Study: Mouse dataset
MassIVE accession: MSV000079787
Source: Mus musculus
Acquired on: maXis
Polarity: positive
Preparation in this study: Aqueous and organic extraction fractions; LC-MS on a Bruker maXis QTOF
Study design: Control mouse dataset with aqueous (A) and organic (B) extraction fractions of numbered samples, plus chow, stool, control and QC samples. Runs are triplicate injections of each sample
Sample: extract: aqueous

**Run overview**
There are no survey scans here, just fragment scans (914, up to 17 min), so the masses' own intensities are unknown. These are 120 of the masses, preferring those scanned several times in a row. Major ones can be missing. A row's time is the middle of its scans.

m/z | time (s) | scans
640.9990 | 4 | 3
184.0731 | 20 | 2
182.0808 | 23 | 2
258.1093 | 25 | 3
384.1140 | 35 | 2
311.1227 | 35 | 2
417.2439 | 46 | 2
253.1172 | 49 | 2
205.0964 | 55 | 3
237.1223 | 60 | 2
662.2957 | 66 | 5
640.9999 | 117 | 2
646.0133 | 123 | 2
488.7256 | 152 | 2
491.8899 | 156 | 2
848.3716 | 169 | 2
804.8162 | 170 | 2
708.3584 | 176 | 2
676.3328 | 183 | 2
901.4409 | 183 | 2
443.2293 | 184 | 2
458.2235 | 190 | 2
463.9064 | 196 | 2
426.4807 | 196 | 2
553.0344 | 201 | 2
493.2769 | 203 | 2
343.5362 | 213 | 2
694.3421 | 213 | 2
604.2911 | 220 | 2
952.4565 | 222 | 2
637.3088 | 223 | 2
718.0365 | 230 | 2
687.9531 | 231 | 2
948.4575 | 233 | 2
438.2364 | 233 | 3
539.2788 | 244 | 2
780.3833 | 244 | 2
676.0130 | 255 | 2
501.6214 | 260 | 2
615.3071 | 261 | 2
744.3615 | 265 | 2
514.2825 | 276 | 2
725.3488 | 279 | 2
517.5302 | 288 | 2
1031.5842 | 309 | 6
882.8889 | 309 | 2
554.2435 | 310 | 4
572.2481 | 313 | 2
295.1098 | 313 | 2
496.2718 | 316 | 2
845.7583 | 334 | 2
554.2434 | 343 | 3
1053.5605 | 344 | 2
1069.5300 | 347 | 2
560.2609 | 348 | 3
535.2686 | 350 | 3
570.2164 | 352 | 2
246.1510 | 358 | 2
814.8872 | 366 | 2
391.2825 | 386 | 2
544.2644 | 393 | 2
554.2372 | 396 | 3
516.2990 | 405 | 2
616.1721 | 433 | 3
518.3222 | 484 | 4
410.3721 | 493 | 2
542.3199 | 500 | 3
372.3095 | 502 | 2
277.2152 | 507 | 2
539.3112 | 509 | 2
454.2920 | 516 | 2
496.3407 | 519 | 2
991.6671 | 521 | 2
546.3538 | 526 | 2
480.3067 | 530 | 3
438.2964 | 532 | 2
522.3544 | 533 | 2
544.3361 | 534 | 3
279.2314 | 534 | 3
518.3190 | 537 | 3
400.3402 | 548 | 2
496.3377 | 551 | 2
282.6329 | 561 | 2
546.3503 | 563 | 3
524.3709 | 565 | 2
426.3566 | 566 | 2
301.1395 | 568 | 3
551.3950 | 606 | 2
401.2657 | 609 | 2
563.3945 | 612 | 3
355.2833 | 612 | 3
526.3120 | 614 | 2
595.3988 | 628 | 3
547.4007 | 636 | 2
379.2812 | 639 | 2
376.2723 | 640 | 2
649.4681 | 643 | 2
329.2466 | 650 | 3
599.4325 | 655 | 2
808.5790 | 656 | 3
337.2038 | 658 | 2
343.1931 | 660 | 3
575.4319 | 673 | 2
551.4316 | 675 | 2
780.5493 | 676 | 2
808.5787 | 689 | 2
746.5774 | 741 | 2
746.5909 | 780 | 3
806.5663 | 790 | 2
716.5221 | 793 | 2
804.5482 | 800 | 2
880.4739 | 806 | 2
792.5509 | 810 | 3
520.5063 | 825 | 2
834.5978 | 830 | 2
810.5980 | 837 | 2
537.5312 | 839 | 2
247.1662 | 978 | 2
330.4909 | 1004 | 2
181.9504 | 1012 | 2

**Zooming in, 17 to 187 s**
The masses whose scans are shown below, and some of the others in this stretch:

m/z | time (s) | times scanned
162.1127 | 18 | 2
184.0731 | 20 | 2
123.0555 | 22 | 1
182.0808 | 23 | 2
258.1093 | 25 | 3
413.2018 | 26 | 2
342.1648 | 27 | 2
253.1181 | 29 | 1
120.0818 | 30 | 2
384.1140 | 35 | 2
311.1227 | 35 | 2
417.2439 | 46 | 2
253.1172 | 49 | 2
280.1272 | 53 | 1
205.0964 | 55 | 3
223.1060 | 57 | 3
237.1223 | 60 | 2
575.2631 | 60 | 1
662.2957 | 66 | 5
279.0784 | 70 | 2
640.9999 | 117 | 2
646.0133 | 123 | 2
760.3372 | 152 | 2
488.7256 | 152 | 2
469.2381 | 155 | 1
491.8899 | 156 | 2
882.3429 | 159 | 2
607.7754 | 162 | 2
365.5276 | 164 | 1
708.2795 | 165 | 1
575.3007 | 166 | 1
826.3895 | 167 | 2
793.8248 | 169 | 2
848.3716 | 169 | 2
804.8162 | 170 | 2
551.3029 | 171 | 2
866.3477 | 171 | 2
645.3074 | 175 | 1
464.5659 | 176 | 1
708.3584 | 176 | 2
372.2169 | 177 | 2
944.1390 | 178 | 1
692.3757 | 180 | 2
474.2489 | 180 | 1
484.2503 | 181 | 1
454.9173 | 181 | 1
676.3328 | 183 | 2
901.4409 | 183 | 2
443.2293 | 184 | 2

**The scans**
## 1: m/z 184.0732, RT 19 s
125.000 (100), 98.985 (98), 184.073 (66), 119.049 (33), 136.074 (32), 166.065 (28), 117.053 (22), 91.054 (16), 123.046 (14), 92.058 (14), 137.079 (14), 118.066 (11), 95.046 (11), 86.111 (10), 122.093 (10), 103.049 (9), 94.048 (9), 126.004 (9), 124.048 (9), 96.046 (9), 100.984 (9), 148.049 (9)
Likely Phosphocholine, C[N+](C)(C)CCOP(=O)([O-])O (C5H15NO4P, [M]+). This scan alone may not settle the call. (p = 0.87).
Possible structures for C5H14NO4P [M]+ (probability):
- 0.87 Phosphocholine, C[N+](C)(C)CCOP(=O)([O-])O
- 0.13 something else
Peak assignments:
- 98.985 = H4O4P+ (loss of C5H11N)
- 125.000 = C2H6O4P+ (loss of C3H9N)
- 184.073 = precursor

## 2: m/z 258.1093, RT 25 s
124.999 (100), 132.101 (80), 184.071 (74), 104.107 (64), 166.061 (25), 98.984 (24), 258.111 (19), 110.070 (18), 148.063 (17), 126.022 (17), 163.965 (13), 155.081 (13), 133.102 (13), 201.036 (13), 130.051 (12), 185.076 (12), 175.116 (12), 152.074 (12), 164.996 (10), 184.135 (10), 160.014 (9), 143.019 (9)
Tentative composition C8H21NO6P+. (p = 0.87).
Peak assignments:
- 98.984 = H4O4P+
- 104.107 = C5H14NO+
- 124.999 = C2H6O4P+
- 132.101 = C6H14NO2+
- 166.061 = C5H13NO3P+ (loss of C3H8O3)
- 258.111 = precursor

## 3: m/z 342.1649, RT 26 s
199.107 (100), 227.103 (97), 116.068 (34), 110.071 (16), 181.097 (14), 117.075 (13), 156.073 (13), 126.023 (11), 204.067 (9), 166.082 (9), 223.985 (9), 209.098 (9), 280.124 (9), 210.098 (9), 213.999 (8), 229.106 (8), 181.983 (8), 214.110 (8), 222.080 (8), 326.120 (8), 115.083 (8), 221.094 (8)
Tentative composition C15H24N3O6+. (p = 0.52).
Possible structures for C15H23N3O6 [M+H]+ (probability):
- 0.15 CC(NC(=O)C1CCCN1CC(=O)O)C(=O)N1CCCC1C(=O)O
- 0.10 Pro-Glu-Pro, O=C(O)CCC(NC(=O)C1CCCN1)C(=O)N1CCCC1C(=O)O
- 0.75 something else
Peak assignments:
- 110.071 = C5H8N3+
- 166.082 = C4H12N3O4+
- 181.097 = C9H13N2O2+
- 199.107 = C9H15N2O3+
- 210.098 = C7H16NO6+
- 227.103 = C10H15N2O4+

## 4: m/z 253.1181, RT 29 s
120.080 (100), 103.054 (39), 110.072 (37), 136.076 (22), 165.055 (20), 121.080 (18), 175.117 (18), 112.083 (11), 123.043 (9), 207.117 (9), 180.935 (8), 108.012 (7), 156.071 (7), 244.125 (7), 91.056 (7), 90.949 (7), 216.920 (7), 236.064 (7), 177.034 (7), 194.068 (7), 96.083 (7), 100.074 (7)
Tentative composition C12H17N2O4+. (p = 0.70). Class: Carboxylic acids and derivatives.
Peak assignments:
- 103.054 = C8H7+
- 120.080 = C8H10N+
- 123.043 = C7H7O2+
- 136.076 = C8H10NO+
- 165.055 = C9H9O3+ (loss of C3H8N2O)

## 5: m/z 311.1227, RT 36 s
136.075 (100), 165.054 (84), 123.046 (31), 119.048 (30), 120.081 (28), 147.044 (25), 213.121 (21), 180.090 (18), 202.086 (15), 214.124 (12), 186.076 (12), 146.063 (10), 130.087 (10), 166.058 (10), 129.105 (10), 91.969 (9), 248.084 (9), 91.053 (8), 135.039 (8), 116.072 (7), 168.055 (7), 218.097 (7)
[M+H]+ of C14H18N2O6; probably Glutamyltyrosine, NC(CCC(=O)NC(Cc1ccc(O)cc1)C(=O)O)C(=O)O or a near isomer. (p = 0.84). Class: Carboxylic acids and derivatives.
Possible structures for C14H18N2O6 [M+H]+ (probability):
- 0.40 Glutamyltyrosine, NC(CCC(=O)NC(Cc1ccc(O)cc1)C(=O)O)C(=O)O
- 0.60 something else
Peak assignments:
- 91.053 = C7H7+
- 119.048 = C8H7O+
- 120.081 = C8H10N+
- 130.087 = C6H12NO2+
- 135.039 = C3H7N2O4+
- 136.075 = C8H10NO+
- 147.044 = C9H7O2+
- 165.054 = C9H9O3+
- 186.076 = C8H12NO4+
- 202.086 = C12H12NO2+
- 213.121 = C10H17N2O3+ (loss of C4H2O3)

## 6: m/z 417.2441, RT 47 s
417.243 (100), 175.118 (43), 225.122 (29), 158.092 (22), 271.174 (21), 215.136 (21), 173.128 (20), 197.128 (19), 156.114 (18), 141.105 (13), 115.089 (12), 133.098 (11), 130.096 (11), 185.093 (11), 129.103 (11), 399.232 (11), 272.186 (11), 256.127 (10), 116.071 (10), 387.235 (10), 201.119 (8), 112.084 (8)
Tentative composition C17H33N6O6+. (p = 0.82).
Possible structures for C17H32N6O6 [M+H]+ (probability):
- 0.09 glutamylisoleucylarginine, CCC(C)C(NC(=O)C(N)CCC(=O)O)C(=O)NC(CCCN=C(N)N)C(=O)O
- 0.09 CC(C)CC(NC(=O)CCC(N)C(=O)O)C(=O)NC(CCCN=C(N)N)C(=O)O
- 0.03 CCC(C)C(NC(=O)C(N)C(C)C(=O)O)C(=O)NC(CCCN=C(N)N)C(=O)O (in silico)
- 0.79 something else
Peak assignments:
- 116.071 = C5H10NO2+
- 158.092 = C6H12N3O2+
- 173.128 = C8H17N2O2+
- 175.118 = C6H15N4O2+
- 185.093 = C8H13N2O3+
- 197.128 = C10H17N2O2+
- 225.122 = C11H17N2O3+
- 271.174 = C12H23N4O3+
- 387.235 = C16H31N6O5+ (loss of CH2O)
- 399.232 = C17H31N6O5+ (loss of H2O)
- 417.243 = precursor

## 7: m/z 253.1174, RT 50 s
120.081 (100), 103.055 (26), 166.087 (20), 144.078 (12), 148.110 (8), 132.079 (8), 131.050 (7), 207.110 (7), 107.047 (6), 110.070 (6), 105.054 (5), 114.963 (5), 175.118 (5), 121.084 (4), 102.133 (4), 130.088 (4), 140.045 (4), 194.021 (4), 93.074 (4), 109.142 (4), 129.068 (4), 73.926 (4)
C12H17N2O4+; most likely C12H16N2O4 as [M+H]+. No structure assigned. (p = 0.83). Class: Carboxylic acids and derivatives.
Possible structures for C12H16N2O4 [M+H]+ (probability):
- 0.10 Ser-phe, NC(CO)C(=O)NC(Cc1ccccc1)C(=O)O
- 0.08 H-Phe-Ser-OH, NC(Cc1ccccc1)C(=O)NC(CO)C(=O)O
- 0.82 something else
Peak assignments:
- 103.055 = C8H7+
- 105.054 = C4H9O3+
- 120.081 = C8H10N+
- 131.050 = C9H7O+

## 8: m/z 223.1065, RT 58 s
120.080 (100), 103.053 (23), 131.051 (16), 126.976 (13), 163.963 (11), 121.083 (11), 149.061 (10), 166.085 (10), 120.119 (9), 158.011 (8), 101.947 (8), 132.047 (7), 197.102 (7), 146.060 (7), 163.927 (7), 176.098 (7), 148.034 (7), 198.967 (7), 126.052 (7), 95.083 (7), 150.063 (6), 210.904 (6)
C11H15N2O3+; most likely C11H14N2O3 as [M+H]+. No structure assigned. (p = 0.84). Class: Carboxylic acids and derivatives.
Possible structures for C11H14N2O3 [M+H]+ (probability):
- 0.28 Glycyl-phenylalanine, NCC(=O)NC(Cc1ccccc1)C(=O)O
- 0.72 something else
Peak assignments:
- 103.053 = C8H7+
- 120.080 = C8H10N+
- 146.060 = C9H8NO+ (loss of C2H7NO2)
- 166.085 = C9H12NO2+ (loss of C2H3NO)

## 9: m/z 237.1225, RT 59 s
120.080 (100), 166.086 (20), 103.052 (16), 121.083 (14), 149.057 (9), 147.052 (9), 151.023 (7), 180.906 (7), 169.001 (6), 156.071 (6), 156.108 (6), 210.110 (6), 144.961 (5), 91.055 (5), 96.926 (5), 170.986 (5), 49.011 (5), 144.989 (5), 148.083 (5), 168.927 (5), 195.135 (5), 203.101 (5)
C12H17N2O3+; most likely C12H16N2O3 as [M+H]+. No structure assigned. (p = 0.89). Class: Carboxylic acids and derivatives.
Possible structures for C12H16N2O3 [M+H]+ (probability):
- 0.23 beta-Ala-Phe, NCCC(=O)NC(Cc1ccccc1)C(=O)O
- 0.05 Ala-phe, CC(N)C(=O)NC(Cc1ccccc1)C(=O)O
- 0.03 2-(ethylcarbamoylamino)-3-phenylpropanoic acid, CCNC(=O)NC(Cc1ccccc1)C(=O)O
- 0.69 something else
Peak assignments:
- 91.055 = C7H7+
- 120.080 = C8H10N+
- 166.086 = C9H12NO2+ (loss of C3H5NO)

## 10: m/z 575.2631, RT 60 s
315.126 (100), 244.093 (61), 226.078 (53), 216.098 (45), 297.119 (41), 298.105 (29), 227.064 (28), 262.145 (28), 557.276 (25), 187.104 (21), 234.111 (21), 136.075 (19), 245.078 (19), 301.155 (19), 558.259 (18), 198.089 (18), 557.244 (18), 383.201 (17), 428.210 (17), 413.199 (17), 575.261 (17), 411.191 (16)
No confident match or formula.

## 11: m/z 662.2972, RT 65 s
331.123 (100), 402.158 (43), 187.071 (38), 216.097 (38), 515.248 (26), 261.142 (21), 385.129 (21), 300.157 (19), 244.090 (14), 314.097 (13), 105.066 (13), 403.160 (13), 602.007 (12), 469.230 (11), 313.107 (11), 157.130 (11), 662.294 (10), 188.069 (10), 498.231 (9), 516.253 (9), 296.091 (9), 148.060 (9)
Tentative composition C26H44N7O13+. (p = 0.52).
Peak assignments:
- 105.066 = C3H9N2O2+
- 188.069 = C11H10NO2+
- 385.129 = C10H21N6O10+
- 662.294 = precursor

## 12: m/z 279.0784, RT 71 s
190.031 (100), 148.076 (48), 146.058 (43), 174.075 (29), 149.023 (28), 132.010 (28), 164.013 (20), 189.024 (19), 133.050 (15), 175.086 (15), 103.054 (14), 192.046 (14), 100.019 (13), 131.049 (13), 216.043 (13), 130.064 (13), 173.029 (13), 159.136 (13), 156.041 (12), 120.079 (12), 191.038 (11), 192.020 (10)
Tentatively O=C(O)C1CSC(Cc2c[nH]c3ccc(O)cc23)N1 (C13H14N2O3S, [M+H]+). (p = 0.54).
Possible structures for C13H14N2O3S [M+H]+ (probability):
- 0.54 O=C(O)C1CSC(Cc2c[nH]c3ccc(O)cc23)N1
- 0.46 something else
Peak assignments:
- 103.054 = C8H7+
- 120.079 = C8H10N+
- 130.064 = C9H8N+
- 131.049 = C9H7O+
- 132.010 = C4H6NO2S+
- 146.058 = C9H8NO+
- 148.076 = C9H10NO+
- 149.023 = C8H5O3+
- 175.086 = C10H11N2O+
- 190.031 = C10H8NOS+ (loss of C3H7NO2)
- 192.046 = C10H10NOS+ (loss of C3H5NO2)

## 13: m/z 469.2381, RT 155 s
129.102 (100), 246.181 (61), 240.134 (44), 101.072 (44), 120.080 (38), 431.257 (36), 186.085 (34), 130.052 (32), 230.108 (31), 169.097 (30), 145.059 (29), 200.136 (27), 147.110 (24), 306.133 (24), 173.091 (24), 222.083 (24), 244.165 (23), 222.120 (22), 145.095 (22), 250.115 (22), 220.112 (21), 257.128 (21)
Low-mass fragments fit 145.059 C5H9N2O3+, 120.080 C8H10N+. Possible markers: 120.080 (phenylalanine immonium).

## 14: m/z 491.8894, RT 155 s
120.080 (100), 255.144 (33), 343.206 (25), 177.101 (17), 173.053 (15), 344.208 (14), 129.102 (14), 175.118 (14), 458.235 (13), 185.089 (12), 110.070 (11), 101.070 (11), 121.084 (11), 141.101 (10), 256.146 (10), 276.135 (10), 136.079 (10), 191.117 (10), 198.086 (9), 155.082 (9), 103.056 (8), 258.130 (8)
Low-mass fragments fit 120.080 C8H10N+, 101.070 C4H9N2O+. Possible markers: 120.080 (phenylalanine immonium).

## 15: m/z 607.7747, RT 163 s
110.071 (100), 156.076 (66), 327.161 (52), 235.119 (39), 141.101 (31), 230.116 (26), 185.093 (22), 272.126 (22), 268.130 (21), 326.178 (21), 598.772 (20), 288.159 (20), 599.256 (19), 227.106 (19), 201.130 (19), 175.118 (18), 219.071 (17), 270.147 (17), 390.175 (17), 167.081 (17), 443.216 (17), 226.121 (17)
Unassigned.

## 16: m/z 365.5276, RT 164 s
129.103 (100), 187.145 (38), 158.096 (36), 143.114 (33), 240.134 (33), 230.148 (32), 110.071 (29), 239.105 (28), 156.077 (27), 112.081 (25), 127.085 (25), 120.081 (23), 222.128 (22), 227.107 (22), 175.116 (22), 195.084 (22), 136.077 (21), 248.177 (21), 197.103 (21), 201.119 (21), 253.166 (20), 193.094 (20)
Low-mass fragments fit 158.096 C11H12N+, 120.081 C8H10N+. Possible markers: 120.081 (phenylalanine immonium).

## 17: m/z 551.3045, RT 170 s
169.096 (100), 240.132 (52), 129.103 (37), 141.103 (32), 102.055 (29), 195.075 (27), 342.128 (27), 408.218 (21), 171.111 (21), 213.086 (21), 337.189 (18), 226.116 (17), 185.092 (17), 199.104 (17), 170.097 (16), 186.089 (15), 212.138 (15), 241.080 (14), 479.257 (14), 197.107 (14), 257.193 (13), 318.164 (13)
Low-mass fragments fit 102.055 C4H8NO2+.

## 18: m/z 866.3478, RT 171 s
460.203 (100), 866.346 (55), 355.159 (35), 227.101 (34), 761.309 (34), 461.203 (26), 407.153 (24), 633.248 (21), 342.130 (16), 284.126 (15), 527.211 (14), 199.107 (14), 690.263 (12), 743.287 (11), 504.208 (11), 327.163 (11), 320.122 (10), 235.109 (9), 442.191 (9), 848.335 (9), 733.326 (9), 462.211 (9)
Tentative composition C36H52N9O16+. (p = 0.68).
Possible structures for C36H51N9O16 [M+H]+ (probability):
- 0.12 CC(NC(=O)CNC(=O)C(CCC(=O)O)NC(=O)C1CCCN1C(=O)C(CC(=O)O)NC(=O)CNC(=O)C(C)NC(=O)C(N)Cc1ccc(O)cc1)C(=O)NC(CO)C(=O)O (in silico)
- 0.88 something else
Peak assignments:
- 199.107 = C9H15N2O3+
- 761.309 = C33H45N8O13+
- 848.335 = C36H50N9O15+ (loss of H2O)
- 866.346 = precursor

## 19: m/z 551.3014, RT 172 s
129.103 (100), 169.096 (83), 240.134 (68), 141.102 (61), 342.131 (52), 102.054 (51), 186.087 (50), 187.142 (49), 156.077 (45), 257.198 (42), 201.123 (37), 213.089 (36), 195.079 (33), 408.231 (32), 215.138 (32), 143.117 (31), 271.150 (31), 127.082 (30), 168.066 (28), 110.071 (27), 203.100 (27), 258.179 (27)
Low-mass fragments fit 102.054 C4H8NO2+.

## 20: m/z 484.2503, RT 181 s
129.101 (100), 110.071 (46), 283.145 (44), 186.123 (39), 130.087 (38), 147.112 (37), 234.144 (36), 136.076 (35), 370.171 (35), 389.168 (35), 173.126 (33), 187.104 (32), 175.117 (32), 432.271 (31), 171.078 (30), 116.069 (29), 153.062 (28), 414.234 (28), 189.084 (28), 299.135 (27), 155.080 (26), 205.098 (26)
Low-mass fragments fit 136.076 C8H10NO+, 130.087 C6H12NO2+, 116.069 C5H10NO2+. Possible markers: 136.076 (tyrosine immonium).

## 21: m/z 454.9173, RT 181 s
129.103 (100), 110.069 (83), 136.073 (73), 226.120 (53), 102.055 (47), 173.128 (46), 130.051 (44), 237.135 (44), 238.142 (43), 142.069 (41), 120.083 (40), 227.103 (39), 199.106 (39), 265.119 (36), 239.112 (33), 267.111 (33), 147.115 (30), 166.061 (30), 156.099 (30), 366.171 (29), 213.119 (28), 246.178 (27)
Low-mass fragments fit 102.055 C4H8NO2+.

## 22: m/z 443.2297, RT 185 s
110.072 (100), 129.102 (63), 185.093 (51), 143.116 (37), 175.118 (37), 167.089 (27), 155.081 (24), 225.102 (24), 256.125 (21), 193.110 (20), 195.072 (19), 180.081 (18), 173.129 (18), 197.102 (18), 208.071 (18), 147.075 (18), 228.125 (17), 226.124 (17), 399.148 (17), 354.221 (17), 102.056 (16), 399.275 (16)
Low-mass fragments fit 147.075 C5H11N2O3+, 102.056 C4H8NO2+.

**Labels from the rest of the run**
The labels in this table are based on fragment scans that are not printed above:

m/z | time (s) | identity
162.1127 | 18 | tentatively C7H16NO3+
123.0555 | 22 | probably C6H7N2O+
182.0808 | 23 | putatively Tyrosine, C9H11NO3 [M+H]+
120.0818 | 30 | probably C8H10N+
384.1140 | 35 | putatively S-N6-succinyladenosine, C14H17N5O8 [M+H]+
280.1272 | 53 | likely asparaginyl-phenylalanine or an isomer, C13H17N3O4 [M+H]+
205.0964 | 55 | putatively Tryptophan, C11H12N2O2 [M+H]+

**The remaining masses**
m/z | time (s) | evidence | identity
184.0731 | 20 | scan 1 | likely Phosphocholine, C5H15NO4P [M]+
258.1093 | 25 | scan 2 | tentatively C8H21NO6P+
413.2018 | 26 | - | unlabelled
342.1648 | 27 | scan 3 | tentatively C15H24N3O6+
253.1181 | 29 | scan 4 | tentatively C12H17N2O4+
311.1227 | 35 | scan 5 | likely Glutamyltyrosine or an isomer, C14H18N2O6 [M+H]+
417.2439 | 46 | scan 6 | tentatively C17H33N6O6+
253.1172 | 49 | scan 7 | probably C12H16N2O4 [M+H]+
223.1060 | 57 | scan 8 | probably C11H14N2O3 [M+H]+
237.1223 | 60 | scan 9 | probably C12H16N2O3 [M+H]+
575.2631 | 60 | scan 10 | unlabelled
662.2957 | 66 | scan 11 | tentatively C26H44N7O13+
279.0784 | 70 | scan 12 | tentatively O=C(O)C1CSC(Cc2c[nH]c3ccc(O)cc23)N1, C13H14N2O3S [M+H]+
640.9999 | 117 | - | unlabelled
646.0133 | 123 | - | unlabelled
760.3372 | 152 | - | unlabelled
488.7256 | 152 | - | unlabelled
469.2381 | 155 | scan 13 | unlabelled
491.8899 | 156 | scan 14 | unlabelled
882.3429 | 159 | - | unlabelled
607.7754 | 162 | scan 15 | unlabelled
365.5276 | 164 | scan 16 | unlabelled
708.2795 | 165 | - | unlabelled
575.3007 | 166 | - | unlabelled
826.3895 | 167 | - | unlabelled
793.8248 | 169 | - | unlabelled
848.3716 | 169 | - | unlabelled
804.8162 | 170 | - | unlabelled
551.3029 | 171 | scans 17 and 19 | unlabelled
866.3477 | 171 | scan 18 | tentatively C36H52N9O16+
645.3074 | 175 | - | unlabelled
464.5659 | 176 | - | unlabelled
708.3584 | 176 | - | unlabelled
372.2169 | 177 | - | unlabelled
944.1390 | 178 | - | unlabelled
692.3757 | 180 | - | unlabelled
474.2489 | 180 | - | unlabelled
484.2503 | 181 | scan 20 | unlabelled
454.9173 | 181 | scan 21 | unlabelled
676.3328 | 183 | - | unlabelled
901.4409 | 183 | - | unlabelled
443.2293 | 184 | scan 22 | unlabelled